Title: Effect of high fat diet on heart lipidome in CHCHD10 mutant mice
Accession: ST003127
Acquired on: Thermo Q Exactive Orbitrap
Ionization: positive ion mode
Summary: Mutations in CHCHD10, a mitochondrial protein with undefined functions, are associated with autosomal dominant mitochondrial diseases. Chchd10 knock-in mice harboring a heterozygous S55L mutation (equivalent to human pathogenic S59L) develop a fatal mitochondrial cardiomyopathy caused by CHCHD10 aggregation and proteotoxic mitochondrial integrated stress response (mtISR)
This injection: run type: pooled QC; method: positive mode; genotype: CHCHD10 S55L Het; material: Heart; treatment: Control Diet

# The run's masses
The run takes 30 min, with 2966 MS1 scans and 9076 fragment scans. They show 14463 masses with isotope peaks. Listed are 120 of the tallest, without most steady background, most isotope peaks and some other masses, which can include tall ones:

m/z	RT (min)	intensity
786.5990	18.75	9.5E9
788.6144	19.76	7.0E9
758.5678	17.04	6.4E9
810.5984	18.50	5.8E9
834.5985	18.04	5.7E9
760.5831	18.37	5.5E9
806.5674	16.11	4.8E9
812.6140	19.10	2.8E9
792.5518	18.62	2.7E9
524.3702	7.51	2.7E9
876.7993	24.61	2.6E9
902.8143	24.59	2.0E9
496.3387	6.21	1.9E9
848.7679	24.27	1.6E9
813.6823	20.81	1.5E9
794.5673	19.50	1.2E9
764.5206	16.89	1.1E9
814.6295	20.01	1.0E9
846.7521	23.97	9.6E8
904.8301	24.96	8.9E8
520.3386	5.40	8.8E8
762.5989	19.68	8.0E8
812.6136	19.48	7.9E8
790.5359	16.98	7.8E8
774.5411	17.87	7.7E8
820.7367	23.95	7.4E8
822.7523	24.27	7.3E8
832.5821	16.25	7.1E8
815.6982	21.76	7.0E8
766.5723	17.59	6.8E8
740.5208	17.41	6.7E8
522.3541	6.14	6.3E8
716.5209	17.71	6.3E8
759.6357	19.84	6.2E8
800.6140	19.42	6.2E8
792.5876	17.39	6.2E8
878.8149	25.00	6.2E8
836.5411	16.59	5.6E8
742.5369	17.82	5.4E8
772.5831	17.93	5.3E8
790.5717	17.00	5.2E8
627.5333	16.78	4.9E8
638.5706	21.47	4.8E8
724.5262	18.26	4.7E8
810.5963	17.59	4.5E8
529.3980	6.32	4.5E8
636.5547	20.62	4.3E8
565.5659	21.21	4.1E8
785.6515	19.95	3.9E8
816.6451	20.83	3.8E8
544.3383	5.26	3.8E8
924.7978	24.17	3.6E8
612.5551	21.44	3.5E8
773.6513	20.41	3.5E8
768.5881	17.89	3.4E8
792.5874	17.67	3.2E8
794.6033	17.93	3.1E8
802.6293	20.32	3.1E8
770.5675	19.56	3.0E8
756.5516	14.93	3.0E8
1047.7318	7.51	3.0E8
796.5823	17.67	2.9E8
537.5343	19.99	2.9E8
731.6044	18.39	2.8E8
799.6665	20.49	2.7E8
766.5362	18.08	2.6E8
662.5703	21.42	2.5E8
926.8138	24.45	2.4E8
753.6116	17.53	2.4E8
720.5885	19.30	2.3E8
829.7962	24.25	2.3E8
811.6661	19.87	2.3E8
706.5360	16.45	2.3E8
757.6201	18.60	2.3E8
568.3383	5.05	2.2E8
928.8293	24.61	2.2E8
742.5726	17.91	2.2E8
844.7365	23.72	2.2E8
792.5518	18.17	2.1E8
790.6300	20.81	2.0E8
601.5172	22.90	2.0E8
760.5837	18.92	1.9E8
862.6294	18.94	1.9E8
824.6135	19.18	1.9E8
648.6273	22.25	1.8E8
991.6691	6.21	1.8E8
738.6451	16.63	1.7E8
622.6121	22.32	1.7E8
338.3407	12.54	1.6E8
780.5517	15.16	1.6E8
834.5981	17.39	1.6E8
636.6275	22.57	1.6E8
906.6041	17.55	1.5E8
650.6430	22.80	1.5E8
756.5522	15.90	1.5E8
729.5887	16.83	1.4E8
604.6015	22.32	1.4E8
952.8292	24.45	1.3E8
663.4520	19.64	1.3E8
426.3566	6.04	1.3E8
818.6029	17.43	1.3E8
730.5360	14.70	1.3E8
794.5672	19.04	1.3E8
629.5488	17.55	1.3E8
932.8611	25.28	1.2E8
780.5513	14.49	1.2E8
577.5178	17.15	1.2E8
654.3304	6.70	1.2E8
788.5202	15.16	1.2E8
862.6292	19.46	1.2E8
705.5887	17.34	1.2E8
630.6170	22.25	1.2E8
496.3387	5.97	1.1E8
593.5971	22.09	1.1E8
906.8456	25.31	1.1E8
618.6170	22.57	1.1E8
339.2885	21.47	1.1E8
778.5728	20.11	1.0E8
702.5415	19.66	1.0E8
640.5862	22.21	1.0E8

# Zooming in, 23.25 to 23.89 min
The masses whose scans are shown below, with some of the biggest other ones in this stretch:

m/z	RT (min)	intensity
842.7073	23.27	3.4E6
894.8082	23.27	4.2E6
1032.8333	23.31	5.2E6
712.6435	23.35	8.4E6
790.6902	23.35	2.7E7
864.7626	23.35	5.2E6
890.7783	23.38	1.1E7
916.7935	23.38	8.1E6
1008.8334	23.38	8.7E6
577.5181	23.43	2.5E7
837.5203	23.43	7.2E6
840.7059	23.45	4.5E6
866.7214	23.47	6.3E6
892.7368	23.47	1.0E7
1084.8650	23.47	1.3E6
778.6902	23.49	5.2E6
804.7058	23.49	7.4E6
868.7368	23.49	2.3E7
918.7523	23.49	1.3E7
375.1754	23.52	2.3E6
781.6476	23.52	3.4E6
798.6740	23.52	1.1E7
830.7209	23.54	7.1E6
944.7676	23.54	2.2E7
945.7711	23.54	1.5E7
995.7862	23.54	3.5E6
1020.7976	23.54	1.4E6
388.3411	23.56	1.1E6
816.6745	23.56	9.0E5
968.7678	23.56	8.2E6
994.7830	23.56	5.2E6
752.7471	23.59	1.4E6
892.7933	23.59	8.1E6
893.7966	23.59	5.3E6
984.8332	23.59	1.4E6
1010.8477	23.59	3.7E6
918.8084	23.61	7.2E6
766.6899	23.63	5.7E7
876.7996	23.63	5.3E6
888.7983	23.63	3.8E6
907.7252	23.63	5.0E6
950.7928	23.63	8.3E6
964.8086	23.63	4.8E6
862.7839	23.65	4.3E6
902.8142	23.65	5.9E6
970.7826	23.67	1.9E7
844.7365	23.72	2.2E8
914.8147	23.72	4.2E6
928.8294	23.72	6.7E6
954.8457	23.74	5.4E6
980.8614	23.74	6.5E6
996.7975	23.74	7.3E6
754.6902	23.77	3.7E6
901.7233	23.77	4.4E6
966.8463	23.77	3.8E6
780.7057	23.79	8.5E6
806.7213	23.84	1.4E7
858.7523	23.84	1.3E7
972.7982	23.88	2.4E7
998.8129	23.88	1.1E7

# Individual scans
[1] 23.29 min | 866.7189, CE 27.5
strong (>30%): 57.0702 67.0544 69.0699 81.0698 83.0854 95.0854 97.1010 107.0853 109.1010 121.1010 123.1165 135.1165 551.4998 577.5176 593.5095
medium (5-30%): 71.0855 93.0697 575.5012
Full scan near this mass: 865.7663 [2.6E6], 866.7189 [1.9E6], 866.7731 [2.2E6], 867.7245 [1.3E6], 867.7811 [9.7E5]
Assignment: Ion C55H96NO6+, likely [M+NH4]+ of C55H92O6; structure open. The spectrum may be mixed.
Annotated peaks: 57.0702 C4H9+; 67.0544 C5H7+; 69.0699 C5H9+; 71.0855 C5H11+; 81.0698 C6H9+; 83.0854 C6H11+; 93.0697 C7H9+; 95.0854 C7H11+; 97.1010 C7H13+; 107.0853 C8H11+; 109.1010 C8H13+; 121.1010 C9H13+; 123.1165 C9H15+; 135.1165 C10H15+; 575.5012 C37H67O4+; 577.5176 C37H69O4+

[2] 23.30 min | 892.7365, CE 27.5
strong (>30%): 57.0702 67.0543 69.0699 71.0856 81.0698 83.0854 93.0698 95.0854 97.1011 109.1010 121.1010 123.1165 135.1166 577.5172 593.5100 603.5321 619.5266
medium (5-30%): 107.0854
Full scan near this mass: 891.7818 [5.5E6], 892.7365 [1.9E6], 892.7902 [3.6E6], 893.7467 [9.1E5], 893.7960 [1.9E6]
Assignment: Best ion formula, uncertain: C57H98NO6+.
Annotated peaks: 57.0702 C4H9+; 67.0543 C5H7+; 69.0699 C5H9+; 71.0856 C5H11+; 81.0698 C6H9+; 83.0854 C6H11+; 93.0698 C7H9+; 95.0854 C7H11+; 97.1011 C7H13+; 107.0854 C8H11+; 109.1010 C8H13+; 121.1010 C9H13+; 123.1165 C9H15+; 135.1166 C10H15+; 577.5172 C37H69O4+; 603.5321 C39H71O4+; 619.5266 C39H71O5+

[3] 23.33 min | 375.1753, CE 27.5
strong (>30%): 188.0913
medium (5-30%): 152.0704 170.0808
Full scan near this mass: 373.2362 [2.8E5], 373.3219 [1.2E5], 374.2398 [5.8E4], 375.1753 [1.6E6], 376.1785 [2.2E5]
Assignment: The ion is C16H27N2O8+.
Annotated peaks: 152.0704 C8H10NO2+; 170.0808 C8H12NO3+; 188.0913 C8H14NO4+

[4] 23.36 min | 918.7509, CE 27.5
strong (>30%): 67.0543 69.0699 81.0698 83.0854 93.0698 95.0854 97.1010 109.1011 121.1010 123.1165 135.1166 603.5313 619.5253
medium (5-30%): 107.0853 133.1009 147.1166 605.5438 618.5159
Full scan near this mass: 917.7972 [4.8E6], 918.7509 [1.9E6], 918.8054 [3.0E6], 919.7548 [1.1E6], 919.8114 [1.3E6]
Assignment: The ion is C59H100NO6+.
Annotated peaks: 67.0543 C5H7+; 69.0699 C5H9+; 81.0698 C6H9+; 83.0854 C6H11+; 93.0698 C7H9+; 95.0854 C7H11+; 97.1010 C7H13+; 107.0853 C8H11+; 109.1011 C8H13+; 121.1010 C9H13+; 123.1165 C9H15+; 133.1009 C10H13+; 135.1166 C10H15+; 147.1166 C11H15+

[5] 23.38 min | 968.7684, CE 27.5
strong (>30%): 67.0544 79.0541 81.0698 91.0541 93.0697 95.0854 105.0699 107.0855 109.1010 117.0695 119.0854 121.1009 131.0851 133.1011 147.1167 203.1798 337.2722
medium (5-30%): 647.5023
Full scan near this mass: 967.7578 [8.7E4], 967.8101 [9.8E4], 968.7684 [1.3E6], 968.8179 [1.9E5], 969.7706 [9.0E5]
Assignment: The ion is C63H102NO6+. Class: Glycerolipids.
Annotated peaks: 67.0544 C5H7+; 79.0541 C6H7+; 81.0698 C6H9+; 91.0541 C7H7+; 93.0697 C7H9+; 95.0854 C7H11+; 105.0699 C8H9+; 107.0855 C8H11+; 109.1010 C8H13+; 117.0695 C9H9+; 119.0854 C9H11+; 121.1009 C9H13+; 131.0851 C10H11+; 133.1011 C10H13+; 147.1167 C11H15+; 203.1798 C15H23+; 337.2722 C21H37O3+; 647.5023 C43H67O4+

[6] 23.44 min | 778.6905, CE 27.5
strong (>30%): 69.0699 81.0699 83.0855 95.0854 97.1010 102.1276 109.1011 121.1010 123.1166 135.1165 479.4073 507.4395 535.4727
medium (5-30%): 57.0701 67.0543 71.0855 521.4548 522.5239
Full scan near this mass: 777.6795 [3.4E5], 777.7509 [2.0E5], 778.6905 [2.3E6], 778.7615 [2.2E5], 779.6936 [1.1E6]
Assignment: The ion is C48H92NO6+.
Annotated peaks: 57.0701 C4H9+; 67.0543 C5H7+; 69.0699 C5H9+; 71.0855 C5H11+; 81.0699 C6H9+; 83.0855 C6H11+; 95.0854 C7H11+; 97.1010 C7H13+; 109.1011 C8H13+; 121.1010 C9H13+; 123.1166 C9H15+; 135.1165 C10H15+; 479.4073 C30H55O4+; 507.4395 C32H59O4+; 521.4548 C33H61O4+; 522.5239 C34H68NO2+; 535.4727 C34H63O4+

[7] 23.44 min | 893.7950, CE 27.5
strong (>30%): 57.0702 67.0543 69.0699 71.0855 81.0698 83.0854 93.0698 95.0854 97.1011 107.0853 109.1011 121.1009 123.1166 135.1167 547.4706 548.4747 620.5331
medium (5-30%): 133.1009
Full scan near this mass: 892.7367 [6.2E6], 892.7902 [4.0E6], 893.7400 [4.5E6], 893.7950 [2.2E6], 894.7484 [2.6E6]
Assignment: Best ion formula, uncertain: C55H106NO7+. The spectrum may be mixed.

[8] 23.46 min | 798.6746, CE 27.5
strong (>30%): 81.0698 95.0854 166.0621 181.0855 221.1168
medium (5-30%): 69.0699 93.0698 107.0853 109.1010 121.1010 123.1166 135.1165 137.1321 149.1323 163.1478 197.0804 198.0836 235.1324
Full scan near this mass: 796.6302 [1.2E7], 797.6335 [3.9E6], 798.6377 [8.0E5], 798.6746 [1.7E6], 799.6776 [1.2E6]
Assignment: Small ions: 163.1478 C12H19+, 149.1323 C11H17+, 137.1321 C10H17+, 135.1165 C10H15+, 123.1166 C9H15+, 121.1010 C9H13+, 109.1010 C8H13+, 107.0853 C8H11+, 95.0854 C7H11+, 93.0698 C7H9+, 81.0698 C6H9+, 69.0699 C5H9+. No formula scored well. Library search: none.

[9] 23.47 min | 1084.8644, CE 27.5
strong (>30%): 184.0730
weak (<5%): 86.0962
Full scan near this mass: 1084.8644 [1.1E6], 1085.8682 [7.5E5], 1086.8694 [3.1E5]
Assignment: Likely the lipid PC 58:7 (C66H118NO8P, [M+H]+).

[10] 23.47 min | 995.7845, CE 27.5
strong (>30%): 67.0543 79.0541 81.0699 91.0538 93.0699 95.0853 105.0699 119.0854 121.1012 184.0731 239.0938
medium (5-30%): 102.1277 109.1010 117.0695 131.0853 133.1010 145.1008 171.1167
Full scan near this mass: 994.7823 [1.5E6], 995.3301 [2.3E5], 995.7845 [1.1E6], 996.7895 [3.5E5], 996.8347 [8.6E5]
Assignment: Small ions: 171.1167 C13H15+, 145.1008 C11H13+, 133.1010 C10H13+, 131.0853 C10H11+, 121.1012 C9H13+, 119.0854 C9H11+, 117.0695 C9H9+, 109.1010 C8H13+, 105.0699 C8H9+, 102.1277 C6H16N+, 95.0853 C7H11+, 93.0699 C7H9+, 91.0538 C7H7+, 81.0699 C6H9+, 79.0541 C6H7+, 67.0543 C5H7+. Often a marker: 91.0538 (benzyl or tropylium); isomers are possible. No formula scored well. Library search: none.

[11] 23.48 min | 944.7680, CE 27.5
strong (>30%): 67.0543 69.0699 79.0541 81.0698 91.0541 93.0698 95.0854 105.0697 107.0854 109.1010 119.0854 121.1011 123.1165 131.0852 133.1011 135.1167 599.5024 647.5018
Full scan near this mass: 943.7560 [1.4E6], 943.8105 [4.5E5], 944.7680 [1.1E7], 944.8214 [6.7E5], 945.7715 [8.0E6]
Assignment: triacylglycerol; TG 58:10; C61H98O6; [M+NH4]+. Only the total of carbons and double bonds is known.
Annotated peaks: 67.0543 C5H7+; 69.0699 C5H9+; 79.0541 C6H7+; 81.0698 C6H9+; 91.0541 C7H7+; 93.0698 C7H9+; 95.0854 C7H11+; 105.0697 C8H9+; 107.0854 C8H11+; 109.1010 C8H13+; 119.0854 C9H11+; 121.1011 C9H13+; 123.1165 C9H15+; 131.0852 C10H11+; 133.1011 C10H13+; 135.1167 C10H15+; 599.5024 C39H67O4+; 647.5018 C43H67O4+

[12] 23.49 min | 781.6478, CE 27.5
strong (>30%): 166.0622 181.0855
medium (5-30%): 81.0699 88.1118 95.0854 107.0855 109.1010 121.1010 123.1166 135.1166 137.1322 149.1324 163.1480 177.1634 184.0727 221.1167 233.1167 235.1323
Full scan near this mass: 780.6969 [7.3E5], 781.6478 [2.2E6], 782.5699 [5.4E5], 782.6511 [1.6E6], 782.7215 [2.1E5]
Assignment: Small ions: 163.1480 C12H19+, 149.1324 C11H17+, 137.1322 C10H17+, 135.1166 C10H15+, 123.1166 C9H15+, 121.1010 C9H13+, 109.1010 C8H13+, 107.0855 C8H11+, 95.0854 C7H11+, 88.1118 C5H14N+, 81.0699 C6H9+. No formula scored well. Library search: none.

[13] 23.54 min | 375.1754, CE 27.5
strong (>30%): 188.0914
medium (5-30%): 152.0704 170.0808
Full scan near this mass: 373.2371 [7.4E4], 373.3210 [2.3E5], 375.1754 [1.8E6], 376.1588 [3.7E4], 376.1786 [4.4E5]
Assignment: The ion is C16H27N2O8+.
Annotated peaks: 152.0704 C8H10NO2+; 170.0808 C8H12NO3+; 188.0914 C8H14NO4+

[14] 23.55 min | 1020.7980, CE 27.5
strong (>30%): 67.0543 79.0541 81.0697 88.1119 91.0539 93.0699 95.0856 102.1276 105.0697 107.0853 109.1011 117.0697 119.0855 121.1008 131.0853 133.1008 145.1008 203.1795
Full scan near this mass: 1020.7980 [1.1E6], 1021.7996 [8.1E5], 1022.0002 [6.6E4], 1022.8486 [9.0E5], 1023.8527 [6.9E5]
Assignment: Best ion formula, uncertain: C67H106NO6+.
Annotated peaks: 67.0543 C5H7+; 79.0541 C6H7+; 81.0697 C6H9+; 91.0539 C7H7+; 93.0699 C7H9+; 95.0856 C7H11+; 105.0697 C8H9+; 107.0853 C8H11+; 109.1011 C8H13+; 117.0697 C9H9+; 119.0855 C9H11+; 121.1008 C9H13+; 131.0853 C10H11+; 133.1008 C10H13+; 145.1008 C11H13+; 203.1795 C15H23+

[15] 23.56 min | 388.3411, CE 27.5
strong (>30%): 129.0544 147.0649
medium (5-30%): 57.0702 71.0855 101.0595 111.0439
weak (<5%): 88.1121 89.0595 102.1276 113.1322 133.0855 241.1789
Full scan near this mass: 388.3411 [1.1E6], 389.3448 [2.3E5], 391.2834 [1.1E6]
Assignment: The ion is C22H46NO4+.
Annotated peaks: 57.0702 C4H9+; 71.0855 C5H11+; 101.0595 C5H9O2+; 111.0439 C6H7O2+; 129.0544 C6H9O3+; 147.0649 C6H11O4+

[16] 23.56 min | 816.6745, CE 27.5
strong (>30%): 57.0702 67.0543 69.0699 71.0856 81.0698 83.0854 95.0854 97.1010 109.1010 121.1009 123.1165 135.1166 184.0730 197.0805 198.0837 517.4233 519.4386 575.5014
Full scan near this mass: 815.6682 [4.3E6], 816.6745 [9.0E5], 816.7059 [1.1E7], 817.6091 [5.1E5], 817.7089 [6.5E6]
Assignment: Small ions: 135.1166 C10H15+, 123.1165 C9H15+, 121.1009 C9H13+, 109.1010 C8H13+, 97.1010 C7H13+, 95.0854 C7H11+, 83.0854 C6H11+, 81.0698 C6H9+, 71.0856 C5H11+, 69.0699 C5H9+, 67.0543 C5H7+, 57.0702 C4H9+. No formula scored well. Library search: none. The spectrum may be mixed.

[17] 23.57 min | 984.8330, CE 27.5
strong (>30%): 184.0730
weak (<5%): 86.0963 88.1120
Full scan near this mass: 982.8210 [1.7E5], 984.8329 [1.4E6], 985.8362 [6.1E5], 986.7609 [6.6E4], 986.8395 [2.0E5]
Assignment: A weak lead: PC 50:1, C58H114NO8P, [M+H]+.

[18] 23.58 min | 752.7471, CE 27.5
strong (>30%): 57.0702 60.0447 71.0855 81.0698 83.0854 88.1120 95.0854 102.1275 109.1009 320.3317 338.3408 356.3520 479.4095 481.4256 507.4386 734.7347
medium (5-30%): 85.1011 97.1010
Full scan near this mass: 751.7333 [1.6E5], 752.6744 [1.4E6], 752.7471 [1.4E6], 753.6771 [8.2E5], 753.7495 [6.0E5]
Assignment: Best ion formula, uncertain: C48H98NO4+. The spectrum may be mixed.
Annotated peaks: 57.0702 C4H9+; 71.0855 C5H11+; 81.0698 C6H9+; 83.0854 C6H11+; 85.1011 C6H13+; 95.0854 C7H11+; 97.1010 C7H13+; 109.1009 C8H13+; 320.3317 C22H42N+; 338.3408 C22H44NO+; 356.3520 C22H46NO2+; 734.7347 C48H96NO3+ (loss of H2O)

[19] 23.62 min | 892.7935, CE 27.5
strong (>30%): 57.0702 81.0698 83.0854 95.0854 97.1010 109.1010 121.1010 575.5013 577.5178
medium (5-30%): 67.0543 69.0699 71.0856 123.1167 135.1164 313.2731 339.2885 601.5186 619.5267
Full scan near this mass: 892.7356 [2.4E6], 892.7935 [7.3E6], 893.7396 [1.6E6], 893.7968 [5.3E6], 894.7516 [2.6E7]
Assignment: Best ion formula, uncertain: C55H106NO7+.
Annotated peaks: 57.0702 C4H9+; 67.0543 C5H7+; 69.0699 C5H9+; 71.0856 C5H11+; 81.0698 C6H9+; 83.0854 C6H11+; 95.0854 C7H11+; 97.1010 C7H13+; 109.1010 C8H13+; 121.1010 C9H13+; 123.1167 C9H15+; 135.1164 C10H15+; 313.2731 C19H37O3+; 339.2885 C21H39O3+; 575.5013 C37H67O4+; 577.5178 C37H69O4+; 619.5267 C39H71O5+

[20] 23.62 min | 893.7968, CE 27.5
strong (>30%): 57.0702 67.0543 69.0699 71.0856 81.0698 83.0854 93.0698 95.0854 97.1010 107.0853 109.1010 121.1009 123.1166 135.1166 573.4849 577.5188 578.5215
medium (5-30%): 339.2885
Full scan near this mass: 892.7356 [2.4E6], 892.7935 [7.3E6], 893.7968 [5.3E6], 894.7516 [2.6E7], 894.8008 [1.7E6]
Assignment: Best ion formula, uncertain: C55H106NO7+.

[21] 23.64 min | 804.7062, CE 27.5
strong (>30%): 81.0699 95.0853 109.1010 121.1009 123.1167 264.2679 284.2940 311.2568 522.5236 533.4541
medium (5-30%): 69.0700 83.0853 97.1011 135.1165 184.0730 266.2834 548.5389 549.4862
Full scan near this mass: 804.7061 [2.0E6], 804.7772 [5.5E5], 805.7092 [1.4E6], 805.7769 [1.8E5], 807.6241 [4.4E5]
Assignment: The ion is C50H94NO6+.
Annotated peaks: 69.0700 C5H9+; 81.0699 C6H9+; 83.0853 C6H11+; 95.0853 C7H11+; 97.1011 C7H13+; 109.1010 C8H13+; 121.1009 C9H13+; 123.1167 C9H15+; 135.1165 C10H15+; 264.2679 C18H34N+; 266.2834 C18H36N+; 284.2940 C18H38NO+; 311.2568 C19H35O3+; 522.5236 C34H68NO2+; 533.4541 C34H61O4+; 548.5389 C36H70NO2+; 549.4862 C35H65O4+

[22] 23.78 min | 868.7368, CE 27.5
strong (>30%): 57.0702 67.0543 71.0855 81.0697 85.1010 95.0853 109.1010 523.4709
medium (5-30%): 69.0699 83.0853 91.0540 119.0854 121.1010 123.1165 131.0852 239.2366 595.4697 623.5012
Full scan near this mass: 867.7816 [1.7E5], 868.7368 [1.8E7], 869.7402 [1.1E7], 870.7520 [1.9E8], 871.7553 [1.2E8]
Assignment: Level 3: TG 52:6 | C55H94O6 | [M+NH4]+.
Annotated peaks: 57.0702 C4H9+; 67.0543 C5H7+; 69.0699 C5H9+; 71.0855 C5H11+; 81.0697 C6H9+; 83.0853 C6H11+; 85.1010 C6H13+; 91.0540 C7H7+; 95.0853 C7H11+; 109.1010 C8H13+; 119.0854 C9H11+; 121.1010 C9H13+; 123.1165 C9H15+; 131.0852 C10H11+; 239.2366 C16H31O+; 523.4709 C33H63O4+; 595.4697 C39H63O4+; 623.5012 C41H67O4+

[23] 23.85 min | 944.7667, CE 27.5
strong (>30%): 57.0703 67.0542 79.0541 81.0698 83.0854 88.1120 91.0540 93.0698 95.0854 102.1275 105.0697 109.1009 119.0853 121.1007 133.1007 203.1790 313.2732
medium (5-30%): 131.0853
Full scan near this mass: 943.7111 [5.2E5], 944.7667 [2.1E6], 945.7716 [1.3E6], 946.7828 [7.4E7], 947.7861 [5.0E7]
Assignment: The ion is C61H102NO6+.
Annotated peaks: 57.0703 C4H9+; 67.0542 C5H7+; 79.0541 C6H7+; 81.0698 C6H9+; 83.0854 C6H11+; 91.0540 C7H7+; 93.0698 C7H9+; 95.0854 C7H11+; 105.0697 C8H9+; 109.1009 C8H13+; 119.0853 C9H11+; 121.1007 C9H13+; 131.0853 C10H11+; 133.1007 C10H13+; 203.1790 C15H23+; 313.2732 C19H37O3+

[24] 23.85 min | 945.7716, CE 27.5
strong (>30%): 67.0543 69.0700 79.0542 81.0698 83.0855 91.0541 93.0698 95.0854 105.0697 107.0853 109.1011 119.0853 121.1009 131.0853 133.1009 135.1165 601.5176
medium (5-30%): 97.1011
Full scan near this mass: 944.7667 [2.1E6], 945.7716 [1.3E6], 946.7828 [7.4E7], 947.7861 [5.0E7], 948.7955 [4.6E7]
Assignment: Best ion formula, uncertain: C61H102NO6+.

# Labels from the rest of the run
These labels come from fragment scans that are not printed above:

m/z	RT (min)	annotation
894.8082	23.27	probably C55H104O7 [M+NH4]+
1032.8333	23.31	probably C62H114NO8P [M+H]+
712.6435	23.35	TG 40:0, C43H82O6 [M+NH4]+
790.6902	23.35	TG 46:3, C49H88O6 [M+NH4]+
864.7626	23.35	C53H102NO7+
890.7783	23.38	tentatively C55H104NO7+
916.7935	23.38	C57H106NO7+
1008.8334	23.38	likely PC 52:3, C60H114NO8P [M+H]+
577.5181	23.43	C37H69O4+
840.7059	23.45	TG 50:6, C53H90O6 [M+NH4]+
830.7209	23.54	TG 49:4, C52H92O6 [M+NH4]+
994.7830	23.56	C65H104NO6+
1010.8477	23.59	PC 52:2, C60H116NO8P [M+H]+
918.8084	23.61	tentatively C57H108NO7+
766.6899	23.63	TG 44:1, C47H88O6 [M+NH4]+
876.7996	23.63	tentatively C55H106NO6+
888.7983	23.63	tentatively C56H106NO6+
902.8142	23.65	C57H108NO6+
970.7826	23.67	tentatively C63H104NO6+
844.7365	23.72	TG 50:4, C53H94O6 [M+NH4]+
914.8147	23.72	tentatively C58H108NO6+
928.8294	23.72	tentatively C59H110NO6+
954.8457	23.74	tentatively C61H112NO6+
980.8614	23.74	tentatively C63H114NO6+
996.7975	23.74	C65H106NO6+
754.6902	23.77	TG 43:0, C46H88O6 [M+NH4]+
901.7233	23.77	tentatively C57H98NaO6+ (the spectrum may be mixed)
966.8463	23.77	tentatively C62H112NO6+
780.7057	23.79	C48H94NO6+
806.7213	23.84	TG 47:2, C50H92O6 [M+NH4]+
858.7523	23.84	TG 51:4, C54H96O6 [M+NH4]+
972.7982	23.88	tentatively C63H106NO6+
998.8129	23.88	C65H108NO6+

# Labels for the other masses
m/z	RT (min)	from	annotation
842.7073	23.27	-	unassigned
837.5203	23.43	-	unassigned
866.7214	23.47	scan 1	probably C55H92O6 [M+NH4]+ (the spectrum may be mixed)
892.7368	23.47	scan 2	tentatively C57H98NO6+
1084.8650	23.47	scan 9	likely PC 58:7, C66H118NO8P [M+H]+
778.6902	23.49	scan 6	C48H92NO6+
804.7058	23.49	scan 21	C50H94NO6+
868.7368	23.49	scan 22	TG 52:6, C55H94O6 [M+NH4]+
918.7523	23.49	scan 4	C59H100NO6+
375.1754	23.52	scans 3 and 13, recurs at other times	C16H27N2O8+ (perhaps background, or a peak's tail)
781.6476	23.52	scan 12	unassigned
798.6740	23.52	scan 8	unassigned
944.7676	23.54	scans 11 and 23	TG 58:10, C61H98O6 [M+NH4]+
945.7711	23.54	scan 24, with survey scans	probably an isotope peak of 944.7676
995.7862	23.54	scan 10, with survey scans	probably an isotope peak of 994.7830
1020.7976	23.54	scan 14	tentatively C67H106NO6+
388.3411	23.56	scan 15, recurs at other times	C22H46NO4+ (perhaps background, or a peak's tail)
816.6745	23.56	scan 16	unassigned
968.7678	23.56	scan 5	C63H102NO6+
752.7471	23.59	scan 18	tentatively C48H98NO4+ (the spectrum may be mixed)
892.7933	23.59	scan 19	tentatively C55H106NO7+
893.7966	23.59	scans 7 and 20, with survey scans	probably an isotope peak of 892.7933
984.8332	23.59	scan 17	tentatively PC 50:1, C58H114NO8P [M+H]+
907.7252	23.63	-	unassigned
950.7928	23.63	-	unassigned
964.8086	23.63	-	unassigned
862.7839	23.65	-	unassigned